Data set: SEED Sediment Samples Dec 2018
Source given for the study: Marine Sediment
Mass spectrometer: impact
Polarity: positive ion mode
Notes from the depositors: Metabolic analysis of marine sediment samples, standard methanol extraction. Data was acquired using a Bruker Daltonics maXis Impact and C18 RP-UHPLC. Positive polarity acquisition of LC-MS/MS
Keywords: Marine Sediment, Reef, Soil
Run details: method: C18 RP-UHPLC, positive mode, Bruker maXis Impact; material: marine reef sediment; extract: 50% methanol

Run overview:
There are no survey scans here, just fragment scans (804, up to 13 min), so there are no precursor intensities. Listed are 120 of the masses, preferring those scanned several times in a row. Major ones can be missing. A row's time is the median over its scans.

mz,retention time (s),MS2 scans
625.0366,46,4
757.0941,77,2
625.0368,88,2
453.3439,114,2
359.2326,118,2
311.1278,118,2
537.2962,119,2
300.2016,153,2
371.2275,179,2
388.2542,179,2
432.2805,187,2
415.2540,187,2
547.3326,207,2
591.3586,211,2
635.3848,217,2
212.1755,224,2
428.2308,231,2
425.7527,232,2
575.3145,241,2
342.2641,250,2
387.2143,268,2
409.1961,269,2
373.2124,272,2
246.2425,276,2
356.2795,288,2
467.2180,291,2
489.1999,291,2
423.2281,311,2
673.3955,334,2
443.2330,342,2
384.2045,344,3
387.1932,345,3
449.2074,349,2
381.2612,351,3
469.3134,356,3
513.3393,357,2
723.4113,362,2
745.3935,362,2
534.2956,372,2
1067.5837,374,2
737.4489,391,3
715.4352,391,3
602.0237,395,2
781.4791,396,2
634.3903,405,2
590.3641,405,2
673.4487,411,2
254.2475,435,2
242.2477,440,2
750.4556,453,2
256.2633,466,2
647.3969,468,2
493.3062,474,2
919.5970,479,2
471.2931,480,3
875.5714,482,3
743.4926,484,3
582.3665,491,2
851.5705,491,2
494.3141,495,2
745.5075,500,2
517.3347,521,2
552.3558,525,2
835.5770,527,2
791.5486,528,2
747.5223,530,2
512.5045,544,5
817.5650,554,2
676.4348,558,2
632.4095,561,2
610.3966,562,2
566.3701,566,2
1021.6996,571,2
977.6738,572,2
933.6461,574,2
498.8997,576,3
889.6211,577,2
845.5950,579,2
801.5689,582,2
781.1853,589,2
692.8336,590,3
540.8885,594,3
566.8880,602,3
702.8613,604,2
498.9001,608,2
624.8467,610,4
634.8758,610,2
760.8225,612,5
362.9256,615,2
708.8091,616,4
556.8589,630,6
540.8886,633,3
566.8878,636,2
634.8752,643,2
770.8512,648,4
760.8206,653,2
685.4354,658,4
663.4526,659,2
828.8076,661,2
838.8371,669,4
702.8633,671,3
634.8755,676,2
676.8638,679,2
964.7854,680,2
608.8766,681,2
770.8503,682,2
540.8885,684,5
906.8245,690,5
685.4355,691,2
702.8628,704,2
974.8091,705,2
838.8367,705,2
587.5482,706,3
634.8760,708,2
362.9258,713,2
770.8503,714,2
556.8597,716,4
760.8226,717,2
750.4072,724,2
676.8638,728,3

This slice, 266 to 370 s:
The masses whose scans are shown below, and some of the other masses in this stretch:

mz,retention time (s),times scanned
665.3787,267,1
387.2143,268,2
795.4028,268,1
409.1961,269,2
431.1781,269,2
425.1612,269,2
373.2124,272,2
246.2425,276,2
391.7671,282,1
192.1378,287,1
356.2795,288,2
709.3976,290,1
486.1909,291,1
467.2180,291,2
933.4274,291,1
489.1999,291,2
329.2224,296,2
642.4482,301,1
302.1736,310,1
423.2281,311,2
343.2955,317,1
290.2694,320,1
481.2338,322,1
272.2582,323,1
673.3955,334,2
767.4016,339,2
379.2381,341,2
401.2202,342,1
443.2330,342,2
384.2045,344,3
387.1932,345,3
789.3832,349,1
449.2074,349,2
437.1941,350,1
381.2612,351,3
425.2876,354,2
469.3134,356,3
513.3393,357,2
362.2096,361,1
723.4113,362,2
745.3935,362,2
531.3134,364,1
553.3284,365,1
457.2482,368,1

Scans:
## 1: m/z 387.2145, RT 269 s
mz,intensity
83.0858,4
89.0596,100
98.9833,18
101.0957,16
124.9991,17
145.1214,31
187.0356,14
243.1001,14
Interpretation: [M+H]+ of C16H35O8P, probably bis[2-(2-butoxyethoxy)ethyl] hydrogen phosphate, CCCCOCCOCCOP(=O)(O)OCCOCCOCCCC. Likely class: Organic phosphoric acids and derivatives.
Structure candidates for C16H35O8P [M+H]+, most likely first:
- 0.70 bis[2-(2-butoxyethoxy)ethyl] hydrogen phosphate, CCCCOCCOCCOP(=O)(O)OCCOCCOCCCC
- 0.30 not listed
Fragment ions:
- 187.0356 = C4H12O6P+
- 145.1214 = C8H17O2+ (*CCOCCOCCCC)
- 124.9991 = C2H6O4P+
- 101.0957 = C6H13O+ (*CCOCCCC)
- 98.9833 = H4O4P+
- 89.0596 = C4H9O2+

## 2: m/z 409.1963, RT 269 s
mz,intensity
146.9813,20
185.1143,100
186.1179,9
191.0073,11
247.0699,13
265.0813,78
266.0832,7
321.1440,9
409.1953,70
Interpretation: Comes out with scan 1, and the two masses fit one molecule, C16H35O8P, as [M+H]+ there and [M+Na]+ here. Tentatively bis[2-(2-butoxyethoxy)ethyl] hydrogen phosphate, CCCCOCCOCCOP(=O)(O)OCCOCCOCCCC (C16H35O8P, [M+Na]+).
Structure candidates for C16H35O8P [M+Na]+, most likely first:
- 0.69 bis[2-(2-butoxyethoxy)ethyl] hydrogen phosphate, CCCCOCCOCCOP(=O)(O)OCCOCCOCCCC
- 0.31 not listed
Fragment ions:
- 409.1953 = C16H35NaO8P+ precursor
- 321.1440 = C12H27NaO6P+ loss of C4H8O2
- 265.0813 = C8H19NaO6P+ loss of C8H16O2
- 247.0699 = C8H17NaO5P+ loss of C8H18O3
- 191.0073 = C4H9NaO5P+
- 185.1143 = C8H18NaO3+
- 146.9813 = C2H5NaO4P+

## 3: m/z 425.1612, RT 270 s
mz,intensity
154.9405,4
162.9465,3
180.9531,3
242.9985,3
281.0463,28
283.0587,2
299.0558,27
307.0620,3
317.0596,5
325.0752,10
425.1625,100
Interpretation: Tentative formulas, best first: C25H21N4O3+, score 0.32.

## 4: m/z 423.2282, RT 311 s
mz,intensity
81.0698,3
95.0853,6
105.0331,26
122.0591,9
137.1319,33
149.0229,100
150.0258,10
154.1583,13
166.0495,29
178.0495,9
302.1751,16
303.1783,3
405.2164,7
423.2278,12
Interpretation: Ion C25H31N2O4+, likely [M+H]+ of C25H30N2O4; structure open. Likely class: Benzene and substituted derivatives.
Fragment ions:
- 423.2278 = C25H31N2O4+ precursor
- 405.2164 = C25H29N2O3+ loss of H2O
- 302.1751 = C18H24NO3+ loss of C7H7NO
- 178.0495 = C9H8NO3+
- 166.0495 = C8H8NO3+
- 154.1583 = C10H20N+
- 149.0229 = C8H5O3+
- 137.1319 = C10H17+
- 122.0591 = C7H8NO+
- 105.0331 = C7H5O+
- 95.0853 = C7H11+

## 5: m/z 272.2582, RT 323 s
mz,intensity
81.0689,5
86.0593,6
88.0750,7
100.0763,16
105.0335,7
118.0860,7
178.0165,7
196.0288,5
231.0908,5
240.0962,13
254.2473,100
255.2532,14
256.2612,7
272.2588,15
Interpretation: Tentative composition C16H34NO2+. A better scan would help confirm this.
Fragment ions:
- 272.2588 = C16H34NO2+ precursor
- 254.2473 = C16H32NO+ loss of H2O
- 118.0860 = C5H12NO2+ loss of C11H22
- 100.0763 = C5H10NO+ loss of C11H24O
- 88.0750 = C4H10NO+ loss of C12H24O
- 86.0593 = C4H8NO+ loss of C12H26O
- 81.0689 = C6H9+

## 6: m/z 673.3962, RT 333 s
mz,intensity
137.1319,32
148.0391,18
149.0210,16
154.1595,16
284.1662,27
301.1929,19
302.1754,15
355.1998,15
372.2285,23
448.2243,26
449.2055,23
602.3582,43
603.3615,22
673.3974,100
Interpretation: Tentative composition C39H53N4O6+.
Fragment ions:
- 673.3974 = C39H53N4O6+ precursor
- 602.3582 = C36H48N3O5+ loss of C3H5NO
- 449.2055 = C26H29N2O5+
- 448.2243 = C28H32O5+•
- 372.2285 = C21H30N3O3+
- 355.1998 = C18H29NO6+•
- 302.1754 = C18H24NO3+
- 154.1595 = C10H20N+
- 148.0391 = C8H6NO2+
- 137.1319 = C10H17+

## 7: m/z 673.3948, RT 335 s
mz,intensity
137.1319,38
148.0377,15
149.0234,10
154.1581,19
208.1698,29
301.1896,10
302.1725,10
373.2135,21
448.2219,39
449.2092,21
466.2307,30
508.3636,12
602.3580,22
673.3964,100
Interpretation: Tentative composition C39H53N4O6+.
Fragment ions:
- 673.3964 = C39H53N4O6+ precursor
- 602.3580 = C36H48N3O5+ loss of C3H5NO
- 448.2219 = C26H30N3O4+
- 373.2135 = C24H27N3O+•
- 301.1896 = C18H25N2O2+
- 208.1698 = C13H22NO+
- 154.1581 = C10H20N+
- 149.0234 = C8H5O3+
- 148.0377 = C6H4N4O+•
- 137.1319 = C10H17+

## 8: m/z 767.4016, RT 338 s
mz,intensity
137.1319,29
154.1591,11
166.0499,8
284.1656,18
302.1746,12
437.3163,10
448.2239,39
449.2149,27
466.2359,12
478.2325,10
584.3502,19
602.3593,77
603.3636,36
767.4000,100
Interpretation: Ion C44H55N4O8+, likely [M+H]+ of C44H54N4O8; structure open.
Fragment ions:
- 767.4000 = C44H55N4O8+ precursor
- 602.3593 = C36H48N3O5+ loss of C8H7NO3
- 478.2325 = C27H32N3O5+
- 437.3163 = C28H41N2O2+
- 302.1746 = C18H24NO3+
- 166.0499 = C8H8NO3+
- 154.1591 = C10H20N+
- 137.1319 = C10H17+

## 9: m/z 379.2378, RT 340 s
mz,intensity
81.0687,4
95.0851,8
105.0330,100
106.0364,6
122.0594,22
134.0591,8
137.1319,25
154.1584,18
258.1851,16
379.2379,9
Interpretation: Tentatively N-[(5-benzamido-1,3,3-trimethylcyclohexyl)methyl]benzamide, CC1(C)CC(NC(=O)c2ccccc2)CC(C)(CNC(=O)c2ccccc2)C1 (C24H30N2O2, [M+H]+).
Structure candidates for C24H30N2O2 [M+H]+, most likely first:
- 0.65 N-[(5-benzamido-1,3,3-trimethylcyclohexyl)methyl]benzamide, CC1(C)CC(NC(=O)c2ccccc2)CC(C)(CNC(=O)c2ccccc2)C1
- 0.04 N-[4-(2-benzamidopropan-2-yl)-1-methylcyclohexyl]benzamide, CC1(NC(=O)c2ccccc2)CCC(C(C)(C)NC(=O)c2ccccc2)CC1
- 0.31 not listed
Fragment ions:
- 379.2379 = C24H31N2O2+ precursor
- 258.1851 = C17H24NO+ loss of C7H7NO
- 154.1584 = C10H20N+
- 137.1319 = C10H17+
- 134.0591 = C8H8NO+
- 122.0594 = C7H8NO+
- 105.0330 = C7H5O+
- 95.0851 = C7H11+

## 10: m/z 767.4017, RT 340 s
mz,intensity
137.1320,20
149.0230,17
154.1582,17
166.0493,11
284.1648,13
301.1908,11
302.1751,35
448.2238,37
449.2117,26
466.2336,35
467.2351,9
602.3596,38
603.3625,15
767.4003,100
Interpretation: Ion C44H55N4O8+, likely [M+H]+ of C44H54N4O8; structure open.
Fragment ions:
- 767.4003 = C44H55N4O8+ precursor
- 466.2336 = C26H32N3O5+
- 449.2117 = C31H29O3+
- 302.1751 = C18H24NO3+
- 301.1908 = C18H25N2O2+
- 284.1648 = C18H22NO2+
- 166.0493 = C8H8NO3+
- 154.1582 = C10H20N+
- 149.0230 = C8H5O3+
- 137.1320 = C10H17+

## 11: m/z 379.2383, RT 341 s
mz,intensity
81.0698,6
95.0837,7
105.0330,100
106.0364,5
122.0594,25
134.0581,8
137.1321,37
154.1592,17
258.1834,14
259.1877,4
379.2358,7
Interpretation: Tentatively N-[(5-benzamido-1,3,3-trimethylcyclohexyl)methyl]benzamide, CC1(C)CC(NC(=O)c2ccccc2)CC(C)(CNC(=O)c2ccccc2)C1 (C24H30N2O2, [M+H]+). Likely class: Benzene and substituted derivatives.
Structure candidates for C24H30N2O2 [M+H]+, most likely first:
- 0.65 N-[(5-benzamido-1,3,3-trimethylcyclohexyl)methyl]benzamide, CC1(C)CC(NC(=O)c2ccccc2)CC(C)(CNC(=O)c2ccccc2)C1
- 0.04 N-[4-(2-benzamidopropan-2-yl)-1-methylcyclohexyl]benzamide, CC1(NC(=O)c2ccccc2)CCC(C(C)(C)NC(=O)c2ccccc2)CC1
- 0.31 not listed
Fragment ions:
- 379.2358 = C24H31N2O2+ precursor
- 154.1592 = C10H20N+
- 137.1321 = C10H17+
- 122.0594 = C7H8NO+
- 105.0330 = C7H5O+
- 81.0698 = C6H9+

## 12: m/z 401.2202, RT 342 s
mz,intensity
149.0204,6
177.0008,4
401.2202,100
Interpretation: Comes out with scan 9, and together they fit one molecule, C24H30N2O2, as [M+H]+ there and [M+Na]+ here. The ion is then C24H30N2NaO2+.

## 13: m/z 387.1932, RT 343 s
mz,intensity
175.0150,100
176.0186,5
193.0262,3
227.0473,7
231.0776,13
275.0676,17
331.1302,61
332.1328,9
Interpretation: Tentative composition C19H32O6P+.
Structure candidates for C19H31O6P [M+H]+, most likely first:
- 0.18 CC(C)(C)c1ccc(OP2(=O)OCC(CO)(CO)CO2)c(C(C)(C)C)c1 (in silico)
- 0.82 not listed
Fragment ions:
- 331.1302 = C15H24O6P+ loss of C4H8
- 275.0676 = C11H16O6P+ loss of C8H16
- 231.0776 = C10H16O4P+ loss of C9H16O2
- 227.0473 = C10H12O4P+ loss of C9H20O2
- 175.0150 = C6H8O4P+

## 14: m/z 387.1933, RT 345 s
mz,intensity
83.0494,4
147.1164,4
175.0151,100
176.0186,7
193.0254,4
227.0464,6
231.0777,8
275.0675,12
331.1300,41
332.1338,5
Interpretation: Tentative composition C19H32O6P+.
Structure candidates for C19H31O6P [M+H]+, most likely first:
- 0.18 CC(C)(C)c1ccc(OP2(=O)OCC(CO)(CO)CO2)c(C(C)(C)C)c1 (in silico)
- 0.82 not listed
Fragment ions:
- 331.1300 = C15H24O6P+ loss of C4H8
- 275.0675 = C11H16O6P+ loss of C8H16
- 231.0777 = C10H16O4P+ loss of C9H16O2
- 227.0464 = C10H12O4P+ loss of C9H20O2
- 175.0151 = C6H8O4P+

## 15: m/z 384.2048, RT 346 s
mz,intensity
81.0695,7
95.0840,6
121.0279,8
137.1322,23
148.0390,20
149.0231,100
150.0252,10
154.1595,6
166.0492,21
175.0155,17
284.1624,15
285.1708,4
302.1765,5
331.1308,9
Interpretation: Small ions: 137.1322 C10H17+, 81.0695 C6H9+.

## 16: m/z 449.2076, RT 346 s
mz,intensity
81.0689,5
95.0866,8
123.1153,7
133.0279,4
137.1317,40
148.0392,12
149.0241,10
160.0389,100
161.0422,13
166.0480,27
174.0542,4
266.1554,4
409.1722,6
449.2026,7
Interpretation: Tentative composition C26H29N2O5+. A better scan would help confirm this.
Fragment ions:
- 449.2026 = C26H29N2O5+ precursor
- 160.0389 = C9H6NO2+
- 149.0241 = C8H5O3+
- 148.0392 = C8H6NO2+
- 137.1317 = C10H17+
- 133.0279 = C8H5O2+
- 81.0689 = C6H9+

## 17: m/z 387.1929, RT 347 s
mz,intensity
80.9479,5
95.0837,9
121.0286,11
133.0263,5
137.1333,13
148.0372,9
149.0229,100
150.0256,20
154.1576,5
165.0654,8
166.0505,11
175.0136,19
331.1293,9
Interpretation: Tentative composition C21H27N2O5+. A better scan would help confirm this.
Fragment ions:
- 331.1293 = C17H19N2O5+ loss of C4H8
- 166.0505 = C8H8NO3+
- 165.0654 = C8H9N2O2+
- 149.0229 = C8H5O3+
- 137.1333 = C10H17+
- 121.0286 = C7H5O2+

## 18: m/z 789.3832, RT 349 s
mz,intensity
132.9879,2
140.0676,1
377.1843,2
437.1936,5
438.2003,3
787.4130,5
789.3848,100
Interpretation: Ion C44H54N4NaO8+, likely [M+Na]+ of C44H54N4O8; structure open. Another ion of the same compound would help confirm this.
Fragment ions:
- 789.3848 = C44H54N4NaO8+ precursor
- 140.0676 = C5H11NNaO2+
- 132.9879 = C2HN2O5+

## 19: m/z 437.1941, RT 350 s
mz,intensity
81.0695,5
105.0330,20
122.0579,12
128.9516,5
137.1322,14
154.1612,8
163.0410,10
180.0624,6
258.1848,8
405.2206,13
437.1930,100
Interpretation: Tentative composition C24H30NaO6+.
Structure candidates for C24H30O6 [M+Na]+, most likely first:
- 0.10 Dimethyldibenzylidene sorbitol, Cc1ccc(C2OC3COC(c4ccc(C)c(C)c4)OC3C(C(O)CO)O2)cc1C
- 0.90 not listed
Fragment ions:
- 437.1930 = C24H30NaO6+ precursor
- 137.1322 = C10H17+
- 105.0330 = C7H5O+
- 81.0695 = C6H9+

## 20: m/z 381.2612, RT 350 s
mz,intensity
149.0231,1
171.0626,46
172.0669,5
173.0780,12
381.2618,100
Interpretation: Tentative composition C20H38NaO5+.
Fragment ions:
- 381.2618 = C20H38NaO5+ precursor
- 173.0780 = C6H14NaO4+
- 171.0626 = C6H12NaO4+

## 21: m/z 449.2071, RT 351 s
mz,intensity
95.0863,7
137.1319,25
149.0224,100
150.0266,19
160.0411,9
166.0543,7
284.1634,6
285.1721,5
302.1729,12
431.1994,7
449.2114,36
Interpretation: Tentative composition C26H29N2O5+.
Fragment ions:
- 449.2114 = C26H29N2O5+ precursor
- 284.1634 = C18H22NO2+ loss of C8H7NO3
- 149.0224 = C8H5O3+
- 137.1319 = C10H17+
- 95.0863 = C7H11+

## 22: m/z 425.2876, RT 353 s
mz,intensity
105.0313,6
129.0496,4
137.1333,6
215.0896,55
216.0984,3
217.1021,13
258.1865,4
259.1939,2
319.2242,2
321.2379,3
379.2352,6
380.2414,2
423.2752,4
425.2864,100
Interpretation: Ion C22H42NaO6+, likely [M+Na]+ of C22H42O6; structure open. A better scan would help confirm this.
Fragment ions:
- 425.2864 = C22H42NaO6+ precursor
- 319.2242 = C18H32NaO3+ loss of C4H10O3
- 215.0896 = C8H16NaO5+
- 137.1333 = C10H17+
- 105.0313 = C5H6NaO+

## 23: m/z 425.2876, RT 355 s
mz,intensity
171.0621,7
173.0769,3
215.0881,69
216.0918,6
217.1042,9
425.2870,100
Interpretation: Ion C22H42NaO6+, likely [M+Na]+ of C22H42O6; structure open.
Fragment ions:
- 425.2870 = C22H42NaO6+ precursor
- 217.1042 = C8H18NaO5+
- 215.0881 = C8H16NaO5+
- 171.0621 = C6H12NaO4+

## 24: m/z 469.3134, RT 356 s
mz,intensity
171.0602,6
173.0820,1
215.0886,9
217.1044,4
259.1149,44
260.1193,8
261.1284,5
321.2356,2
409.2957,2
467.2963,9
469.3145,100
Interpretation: Not annotated.

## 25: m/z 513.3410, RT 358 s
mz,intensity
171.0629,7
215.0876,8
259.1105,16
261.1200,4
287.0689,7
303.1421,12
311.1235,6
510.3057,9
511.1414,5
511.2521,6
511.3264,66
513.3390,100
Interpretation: Tentative composition C26H50NaO8+. A better scan would help confirm this.

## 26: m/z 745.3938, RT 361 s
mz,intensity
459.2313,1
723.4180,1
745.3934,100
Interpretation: Tentative composition C43H54N4NaO6+. Another ion of the same compound would help confirm this.

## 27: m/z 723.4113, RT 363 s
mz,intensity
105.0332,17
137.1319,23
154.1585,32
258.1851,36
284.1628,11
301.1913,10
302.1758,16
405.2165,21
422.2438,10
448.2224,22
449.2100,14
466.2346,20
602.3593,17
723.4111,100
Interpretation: Ion C43H55N4O6+, likely [M+H]+ of C43H54N4O6; structure open.
Fragment ions:
- 723.4111 = C43H55N4O6+ precursor
- 602.3593 = C36H48N3O5+ loss of C7H7NO
- 449.2100 = C31H29O3+
- 448.2224 = C26H30N3O4+
- 422.2438 = C25H32N3O3+
- 405.2165 = C25H29N2O3+
- 302.1758 = C18H24NO3+
- 301.1913 = C18H25N2O2+
- 284.1628 = C16H20N4O+•
- 258.1851 = C17H24NO+
- 154.1585 = C10H20N+
- 137.1319 = C10H17+
- 105.0332 = C7H5O+

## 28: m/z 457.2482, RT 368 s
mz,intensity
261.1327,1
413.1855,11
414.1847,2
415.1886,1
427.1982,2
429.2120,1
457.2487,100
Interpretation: The ion is C29H33N2O3+. A better scan would help confirm this.
Fragment ions:
- 457.2487 = C29H33N2O3+ precursor
- 413.1855 = C26H25N2O3+ loss of C3H8

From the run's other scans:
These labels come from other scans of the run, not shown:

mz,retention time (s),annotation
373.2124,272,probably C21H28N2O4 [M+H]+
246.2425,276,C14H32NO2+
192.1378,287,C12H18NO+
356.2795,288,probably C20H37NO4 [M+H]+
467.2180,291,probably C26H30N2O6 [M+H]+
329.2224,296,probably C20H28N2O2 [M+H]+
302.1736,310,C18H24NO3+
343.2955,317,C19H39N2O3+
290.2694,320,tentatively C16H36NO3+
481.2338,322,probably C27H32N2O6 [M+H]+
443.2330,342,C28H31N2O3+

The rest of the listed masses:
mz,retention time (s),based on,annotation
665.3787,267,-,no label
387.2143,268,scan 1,"likely bis[2-(2-butoxyethoxy)ethyl] hydrogen phosphate, C16H35O8P [M+H]+, usually a lab contaminant"
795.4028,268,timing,"probably [2M+Na]+ of the molecule that gives 387.2143 (C16H35O8P), usually a lab contaminant"
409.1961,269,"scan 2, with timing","probably [M+Na]+ of the molecule that gives 387.2143 (C16H35O8P), usually a lab contaminant"
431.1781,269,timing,"probably [M+2Na-H]+ of the molecule that gives 387.2143 (C16H35O8P), usually a lab contaminant"
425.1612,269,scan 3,no label
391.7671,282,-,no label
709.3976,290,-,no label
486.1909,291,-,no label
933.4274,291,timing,probably [2M+H]+ of the molecule that gives 467.2180 (C26H30N2O6)
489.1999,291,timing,probably [M+Na]+ of the molecule that gives 467.2180 (C26H30N2O6)
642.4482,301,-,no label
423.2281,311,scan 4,probably C25H30N2O4 [M+H]+
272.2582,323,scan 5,tentatively C16H34NO2+
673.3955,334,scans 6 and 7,tentatively C39H53N4O6+
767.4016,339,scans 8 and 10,probably C44H54N4O8 [M+H]+
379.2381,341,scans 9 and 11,"tentatively N-[(5-benzamido-1,3,3-trimethylcyclohexyl)methyl]benzamide, C24H30N2O2 [M+H]+, usually a lab contaminant"
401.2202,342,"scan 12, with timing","probably [M+Na]+ of the molecule that gives 379.2381 (C24H30N2O2), usually a lab contaminant"
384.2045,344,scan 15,no label
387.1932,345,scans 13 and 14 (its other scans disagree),tentatively C19H32O6P+
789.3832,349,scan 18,probably C44H54N4O8 [M+Na]+
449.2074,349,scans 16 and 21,tentatively C26H29N2O5+
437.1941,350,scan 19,tentatively C24H30NaO6+
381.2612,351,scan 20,tentatively C20H38NaO5+
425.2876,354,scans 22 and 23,probably C22H42O6 [M+Na]+
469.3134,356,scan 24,no label
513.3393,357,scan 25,tentatively C26H50NaO8+
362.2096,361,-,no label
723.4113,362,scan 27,probably C43H54N4O6 [M+H]+
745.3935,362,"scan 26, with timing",probably [M+Na]+ of the molecule that gives 723.4113 (C43H54N4O6)
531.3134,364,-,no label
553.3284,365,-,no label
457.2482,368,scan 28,probably C29H33N2O3+

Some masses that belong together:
- At 268 s, 4 masses probably come from one molecule, likely bis[2-(2-butoxyethoxy)ethyl] hydrogen phosphate (C16H35O8P), usually a lab contaminant: 387.2143 [M+H]+, 409.1961 [M+Na]+, 431.1781 [M+2Na-H]+ and 795.4028 [2M+Na]+.
- At 291 s, 3 masses probably come from one molecule, C26H30N2O6: 467.2180 [M+H]+, 489.1999 [M+Na]+ and 933.4274 [2M+H]+.
- At 341 s, 2 masses probably come from one molecule, tentatively N-[(5-benzamido-1,3,3-trimethylcyclohexyl)methyl]benzamide (C24H30N2O2), usually a lab contaminant: 379.2381 [M+H]+ and 401.2202 [M+Na]+.
- At 362 s, 2 masses probably come from one molecule, C43H54N4O6: 723.4113 [M+H]+ and 745.3935 [M+Na]+.